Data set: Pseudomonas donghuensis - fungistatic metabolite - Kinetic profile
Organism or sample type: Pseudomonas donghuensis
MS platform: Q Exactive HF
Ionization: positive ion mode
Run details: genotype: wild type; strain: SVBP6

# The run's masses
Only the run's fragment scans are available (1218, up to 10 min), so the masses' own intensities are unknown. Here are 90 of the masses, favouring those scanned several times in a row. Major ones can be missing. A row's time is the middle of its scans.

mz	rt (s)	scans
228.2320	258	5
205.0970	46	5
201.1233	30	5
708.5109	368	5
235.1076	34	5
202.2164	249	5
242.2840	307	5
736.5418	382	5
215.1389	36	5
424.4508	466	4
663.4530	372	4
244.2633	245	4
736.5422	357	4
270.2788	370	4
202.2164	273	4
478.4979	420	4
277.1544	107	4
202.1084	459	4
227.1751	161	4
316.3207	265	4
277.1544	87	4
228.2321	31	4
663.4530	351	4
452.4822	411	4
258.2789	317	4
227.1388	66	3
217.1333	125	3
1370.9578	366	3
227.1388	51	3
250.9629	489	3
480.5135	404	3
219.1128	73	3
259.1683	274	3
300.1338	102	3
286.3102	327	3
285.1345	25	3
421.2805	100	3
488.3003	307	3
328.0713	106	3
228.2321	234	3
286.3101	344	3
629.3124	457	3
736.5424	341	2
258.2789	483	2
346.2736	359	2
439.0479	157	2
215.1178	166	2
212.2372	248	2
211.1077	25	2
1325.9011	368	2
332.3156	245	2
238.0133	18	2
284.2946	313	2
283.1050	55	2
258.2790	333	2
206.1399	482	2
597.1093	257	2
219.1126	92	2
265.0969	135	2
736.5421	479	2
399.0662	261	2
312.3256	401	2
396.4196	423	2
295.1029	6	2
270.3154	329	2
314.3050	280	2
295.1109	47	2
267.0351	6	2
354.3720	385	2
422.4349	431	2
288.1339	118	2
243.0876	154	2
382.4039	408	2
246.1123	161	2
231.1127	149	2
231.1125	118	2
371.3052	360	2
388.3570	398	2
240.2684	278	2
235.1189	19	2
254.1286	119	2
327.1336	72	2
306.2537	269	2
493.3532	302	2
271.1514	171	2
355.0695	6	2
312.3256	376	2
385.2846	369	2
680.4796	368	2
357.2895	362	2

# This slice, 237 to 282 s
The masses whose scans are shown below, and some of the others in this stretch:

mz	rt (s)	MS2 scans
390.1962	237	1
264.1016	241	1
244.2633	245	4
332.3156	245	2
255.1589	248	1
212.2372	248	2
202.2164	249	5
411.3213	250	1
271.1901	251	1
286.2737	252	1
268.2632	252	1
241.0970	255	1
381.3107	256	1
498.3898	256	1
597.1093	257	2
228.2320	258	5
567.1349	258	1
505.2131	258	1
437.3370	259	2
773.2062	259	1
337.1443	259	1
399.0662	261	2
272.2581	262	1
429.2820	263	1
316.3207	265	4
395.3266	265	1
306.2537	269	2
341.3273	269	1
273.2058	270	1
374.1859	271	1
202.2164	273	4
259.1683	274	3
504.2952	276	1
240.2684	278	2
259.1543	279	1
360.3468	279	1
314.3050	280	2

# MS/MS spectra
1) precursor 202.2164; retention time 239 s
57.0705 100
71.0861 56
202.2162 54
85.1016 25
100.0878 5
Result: Ion formula C12H28NO+; adduct and structure open.
Annotated peaks:
- 57.0705 = C4H9+
- 71.0861 = C5H11+
- 85.1016 = C6H13+
- 202.2162 = precursor

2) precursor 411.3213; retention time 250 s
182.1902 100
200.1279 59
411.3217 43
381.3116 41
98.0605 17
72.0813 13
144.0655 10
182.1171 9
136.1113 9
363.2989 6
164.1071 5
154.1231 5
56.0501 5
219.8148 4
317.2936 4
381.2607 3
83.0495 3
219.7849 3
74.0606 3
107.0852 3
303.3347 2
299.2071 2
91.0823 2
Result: Ion formula C23H43N2O4+; adduct and structure open.
Annotated peaks:
- 56.0501 = C3H6N+
- 72.0813 = C4H10N+
- 98.0605 = C5H8NO+
- 136.1113 = C9H14N+
- 144.0655 = C6H10NO3+
- 154.1231 = C9H16NO+
- 164.1071 = C10H14NO+
- 182.1171 = C10H16NO2+
- 182.1902 = C12H24N+
- 200.1279 = C10H18NO3+
- 381.3116 = C22H41N2O3+ (CH2O lost)
- 411.3217 = precursor

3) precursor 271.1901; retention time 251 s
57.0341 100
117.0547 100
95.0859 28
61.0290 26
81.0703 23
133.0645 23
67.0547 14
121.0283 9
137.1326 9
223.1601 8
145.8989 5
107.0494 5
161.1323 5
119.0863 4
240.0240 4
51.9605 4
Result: Likely formula C15H26O4 ([M+H]+, ion C15H27O4+).
Annotated peaks:
- 57.0341 = C3H5O+
- 61.0290 = C2H5O2+
- 67.0547 = C5H7+
- 81.0703 = C6H9+
- 95.0859 = C7H11+
- 107.0494 = C7H7O+
- 117.0547 = C5H9O3+
- 119.0863 = C9H11+
- 121.0283 = C7H5O2+
- 133.0645 = C9H9O+
- 137.1326 = C10H17+
- 161.1323 = C12H17+

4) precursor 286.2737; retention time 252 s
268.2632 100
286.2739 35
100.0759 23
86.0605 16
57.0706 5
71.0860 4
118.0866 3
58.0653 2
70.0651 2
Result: Likely formula C17H35NO2 ([M+H]+, ion C17H36NO2+).
Annotated peaks:
- 57.0706 = C4H9+
- 86.0605 = C4H8NO+
- 100.0759 = C5H10NO+
- 268.2632 = C17H34NO+ (H2O lost)
- 286.2739 = precursor

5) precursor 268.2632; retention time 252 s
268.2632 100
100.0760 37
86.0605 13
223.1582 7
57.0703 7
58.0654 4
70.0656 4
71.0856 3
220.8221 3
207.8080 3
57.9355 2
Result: Appears at about the same time as scan 4, and together they fit one molecule, C17H35NO2, as [M+H]+ there and [M+H-H2O]+ here. So this ion is probably C17H34NO+.
Annotated peaks:
- 57.0703 = C4H9+
- 58.0654 = C3H8N+
- 70.0656 = C4H8N+
- 71.0856 = C5H11+
- 86.0605 = C4H8NO+
- 100.0760 = C5H10NO+
- 268.2632 = precursor

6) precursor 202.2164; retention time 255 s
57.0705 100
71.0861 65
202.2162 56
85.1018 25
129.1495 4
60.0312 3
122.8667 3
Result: Ion formula C12H28NO+; adduct and structure open.
Annotated peaks:
- 57.0705 = C4H9+
- 71.0861 = C5H11+
- 85.1018 = C6H13+
- 202.2162 = precursor

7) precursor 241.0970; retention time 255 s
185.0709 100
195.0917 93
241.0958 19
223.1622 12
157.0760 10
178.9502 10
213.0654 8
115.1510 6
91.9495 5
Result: Likely formula C14H12N2O2 ([M+H]+, ion C14H13N2O2+).
Candidates for C14H12N2O2 [M+H]+, with the chance of each:
- 0.20 CCOC(=O)c1cc2c(cn1)[nH]c1ccccc12
- 0.10 CC(O)C(=O)c1nccc2c1[nH]c1ccccc12 (in silico)
- 0.70 not listed
Annotated peaks:
- 157.0760 = C10H9N2+ (C4H4O2 lost)
- 185.0709 = C11H9N2O+ (C3H4O lost)
- 195.0917 = C13H11N2+ (CH2O2 lost)
- 213.0654 = C12H9N2O2+ (C2H4 lost)
- 241.0958 = precursor

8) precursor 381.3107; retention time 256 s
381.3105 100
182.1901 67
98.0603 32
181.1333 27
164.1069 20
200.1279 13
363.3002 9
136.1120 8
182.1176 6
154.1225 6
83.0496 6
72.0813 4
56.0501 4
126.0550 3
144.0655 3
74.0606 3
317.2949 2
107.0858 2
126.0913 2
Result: Likely formula C22H40N2O3 ([M+H]+, ion C22H41N2O3+).
Candidates for C22H40N2O3 [M+H]+, with the chance of each:
- 0.29 CC1(C)CC2(CC(C)(C)N1O)OC1(CCCCCCCCCCC1)NC2=O
- 0.04 CC1(C)CC2(CC(C)(CO)N1)OC1(CCCCCCCCCCC1)NC2=O (in silico)
- 0.67 not listed
Annotated peaks:
- 56.0501 = C3H6N+
- 72.0813 = C4H10N+
- 74.0606 = C3H8NO+
- 83.0496 = C5H7O+
- 98.0603 = C5H8NO+
- 126.0550 = C6H8NO2+
- 136.1120 = C9H14N+
- 144.0655 = C6H10NO3+
- 154.1225 = C9H16NO+
- 164.1069 = C10H14NO+
- 181.1333 = C10H17N2O+
- 182.1176 = C10H16NO2+
- 182.1901 = C12H24N+
- 200.1279 = C10H18NO3+
- 363.3002 = C22H39N2O2+ (H2O lost)
- 381.3105 = precursor

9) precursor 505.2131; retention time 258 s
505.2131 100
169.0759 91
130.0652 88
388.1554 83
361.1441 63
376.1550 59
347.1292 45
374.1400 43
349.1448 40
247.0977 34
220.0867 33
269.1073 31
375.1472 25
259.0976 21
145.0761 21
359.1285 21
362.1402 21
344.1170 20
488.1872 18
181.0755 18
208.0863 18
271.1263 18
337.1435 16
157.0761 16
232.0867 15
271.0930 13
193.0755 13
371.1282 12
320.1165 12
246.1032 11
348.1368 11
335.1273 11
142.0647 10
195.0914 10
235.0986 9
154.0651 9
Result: Neutral losses: NH3 to 488.1872. By mass alone: 157.0761 C10H9N2+, 145.0761 C9H9N2+, 130.0652 C9H8N+. Candidate ion formulas, none certain: C27H34N2NaO4S+, score 0.12. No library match.

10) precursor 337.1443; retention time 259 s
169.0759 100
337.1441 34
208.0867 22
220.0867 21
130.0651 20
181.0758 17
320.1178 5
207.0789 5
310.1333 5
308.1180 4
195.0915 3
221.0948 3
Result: Ion formula C22H17N4+; adduct and structure open. Class: Harmala alkaloids.
Annotated peaks:
- 130.0651 = C9H8N+
- 169.0759 = C11H9N2+
- 181.0758 = C12H9N2+
- 208.0867 = C13H10N3+
- 220.0867 = C14H10N3+
- 310.1333 = C21H16N3+ (HCN lost)
- 320.1178 = C22H14N3+ (NH3 lost)
- 337.1441 = precursor

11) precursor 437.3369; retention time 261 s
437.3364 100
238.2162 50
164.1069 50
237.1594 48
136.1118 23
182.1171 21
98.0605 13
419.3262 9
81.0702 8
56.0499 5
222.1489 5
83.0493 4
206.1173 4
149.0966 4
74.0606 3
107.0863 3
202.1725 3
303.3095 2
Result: Likely formula C25H44N2O4 ([M+H]+, ion C25H45N2O4+).
Annotated peaks:
- 56.0499 = C3H6N+
- 74.0606 = C3H8NO+
- 81.0702 = C6H9+
- 83.0493 = C5H7O+
- 98.0605 = C5H8NO+
- 107.0863 = C8H11+
- 136.1118 = C9H14N+
- 149.0966 = C10H13O+
- 164.1069 = C10H14NO+
- 182.1171 = C10H16NO2+
- 206.1173 = C12H16NO2+
- 222.1489 = C13H20NO2+
- 237.1594 = C13H21N2O2+
- 238.2162 = C15H28NO+
- 419.3262 = C25H43N2O3+ (H2O lost)
- 437.3364 = precursor

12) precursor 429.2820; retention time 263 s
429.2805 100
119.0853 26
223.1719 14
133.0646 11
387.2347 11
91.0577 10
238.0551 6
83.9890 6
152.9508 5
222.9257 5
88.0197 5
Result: Neutral losses: C3H6 to 387.2347. By mass alone: 133.0646 C9H9O+, 119.0853 C9H11+. No confident formula. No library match.

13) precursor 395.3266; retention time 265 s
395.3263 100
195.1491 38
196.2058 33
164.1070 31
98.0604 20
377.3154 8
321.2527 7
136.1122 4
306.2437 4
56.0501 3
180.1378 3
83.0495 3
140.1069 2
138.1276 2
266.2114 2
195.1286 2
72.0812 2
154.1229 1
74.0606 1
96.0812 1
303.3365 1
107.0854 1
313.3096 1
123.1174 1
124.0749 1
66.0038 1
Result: Ion formula C23H43N2O3+; adduct and structure open.
Candidates for C23H42N2O3 [M+H]+, with the chance of each:
- 0.12 CN1C(=O)C2(CC(C)(C)N(O)C(C)(C)C2)OC12CCCCCCCCCCC2 (in silico)
- 0.88 not listed
Annotated peaks:
- 56.0501 = C3H6N+
- 72.0812 = C4H10N+
- 83.0495 = C5H7O+
- 98.0604 = C5H8NO+
- 136.1122 = C9H14N+
- 138.1276 = C9H16N+
- 140.1069 = C8H14NO+
- 164.1070 = C10H14NO+
- 180.1378 = C11H18NO+
- 195.1491 = C11H19N2O+
- 196.2058 = C13H26N+
- 266.2114 = C16H28NO2+
- 306.2437 = C19H32NO2+ (C4H11NO lost)
- 377.3154 = C23H41N2O2+ (H2O lost)
- 395.3263 = precursor

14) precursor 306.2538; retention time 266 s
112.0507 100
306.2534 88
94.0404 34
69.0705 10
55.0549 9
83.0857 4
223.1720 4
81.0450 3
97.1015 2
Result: Candidate ion formulas, none certain: C18H32N3O+, score 0.84. If right, neutral C18H31N3O, [M+H]+. If C18H32N3O+: peaks explained: 112.0507 C4H6N3O+, 94.0404 C4H4N3+, 83.0857 C6H11+, 69.0705 C5H9+, 55.0549 C4H7+. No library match.

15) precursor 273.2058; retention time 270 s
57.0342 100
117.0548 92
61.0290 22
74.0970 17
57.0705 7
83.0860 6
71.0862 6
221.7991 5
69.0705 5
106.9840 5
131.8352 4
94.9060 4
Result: Likely formula C15H28O4 ([M+H]+, ion C15H29O4+).
Candidates for C15H28O4 [M+H]+, with the chance of each:
- 0.43 (2-nonyl-1,3-dioxolan-4-yl)methyl acetate, CCCCCCCCCC1OCC(COC(C)=O)O1
- 0.57 not listed
Annotated peaks:
- 57.0342 = C3H5O+
- 57.0705 = C4H9+
- 61.0290 = C2H5O2+
- 69.0705 = C5H9+
- 71.0862 = C5H11+
- 83.0860 = C6H11+
- 117.0548 = C5H9O3+

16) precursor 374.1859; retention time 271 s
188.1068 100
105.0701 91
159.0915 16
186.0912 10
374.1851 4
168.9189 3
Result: Likely formula C23H23N3O2 ([M+H]+, ion C23H24N3O2+).
Annotated peaks:
- 105.0701 = C8H9+
- 159.0915 = C10H11N2+
- 186.0912 = C12H12NO+
- 188.1068 = C12H14NO+
- 374.1851 = precursor

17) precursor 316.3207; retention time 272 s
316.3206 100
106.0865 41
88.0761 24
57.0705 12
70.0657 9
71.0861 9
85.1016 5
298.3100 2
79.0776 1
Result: Ion formula C19H42NO2+; adduct and structure open.
Annotated peaks:
- 57.0705 = C4H9+
- 71.0861 = C5H11+
- 85.1016 = C6H13+
- 316.3206 = precursor

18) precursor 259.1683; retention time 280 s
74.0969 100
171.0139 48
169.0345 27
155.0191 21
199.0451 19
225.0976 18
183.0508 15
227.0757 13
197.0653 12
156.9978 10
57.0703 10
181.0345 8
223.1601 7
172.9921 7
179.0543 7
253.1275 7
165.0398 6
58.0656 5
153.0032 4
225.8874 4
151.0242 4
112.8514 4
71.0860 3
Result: By mass alone: 74.0969 C4H12N+, 57.0703 C4H9+. No confident formula. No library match.

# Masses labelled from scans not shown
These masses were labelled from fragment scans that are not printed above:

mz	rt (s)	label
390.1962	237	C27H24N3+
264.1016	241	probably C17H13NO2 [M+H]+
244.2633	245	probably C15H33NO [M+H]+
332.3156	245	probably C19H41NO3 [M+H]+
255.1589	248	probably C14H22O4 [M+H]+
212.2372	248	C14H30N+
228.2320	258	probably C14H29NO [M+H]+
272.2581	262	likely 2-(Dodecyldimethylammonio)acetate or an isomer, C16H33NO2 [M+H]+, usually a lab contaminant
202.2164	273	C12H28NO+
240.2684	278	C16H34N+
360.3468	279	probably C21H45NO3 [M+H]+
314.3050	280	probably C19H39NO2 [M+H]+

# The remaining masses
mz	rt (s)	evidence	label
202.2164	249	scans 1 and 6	C12H28NO+
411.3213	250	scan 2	C23H43N2O4+
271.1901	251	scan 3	probably C15H26O4 [M+H]+
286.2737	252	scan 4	probably C17H35NO2 [M+H]+
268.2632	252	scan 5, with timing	probably [M+H-H2O]+ of the molecule that gives 286.2737 (C17H35NO2)
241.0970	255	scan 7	probably C14H12N2O2 [M+H]+
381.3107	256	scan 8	probably C22H40N2O3 [M+H]+
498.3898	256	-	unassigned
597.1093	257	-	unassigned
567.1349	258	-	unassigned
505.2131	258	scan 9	unassigned
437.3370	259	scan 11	probably C25H44N2O4 [M+H]+
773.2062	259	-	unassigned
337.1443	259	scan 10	C22H17N4+
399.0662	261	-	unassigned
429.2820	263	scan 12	unassigned
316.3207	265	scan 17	C19H42NO2+
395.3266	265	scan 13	C23H43N2O3+
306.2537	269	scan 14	unassigned
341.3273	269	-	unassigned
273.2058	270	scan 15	probably C15H28O4 [M+H]+
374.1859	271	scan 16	probably C23H23N3O2 [M+H]+
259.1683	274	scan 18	unassigned
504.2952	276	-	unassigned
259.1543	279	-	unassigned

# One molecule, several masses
- At 252 s, 2 masses probably come from one molecule, C17H35NO2: 286.2737 [M+H]+ and 268.2632 [M+H-H2O]+.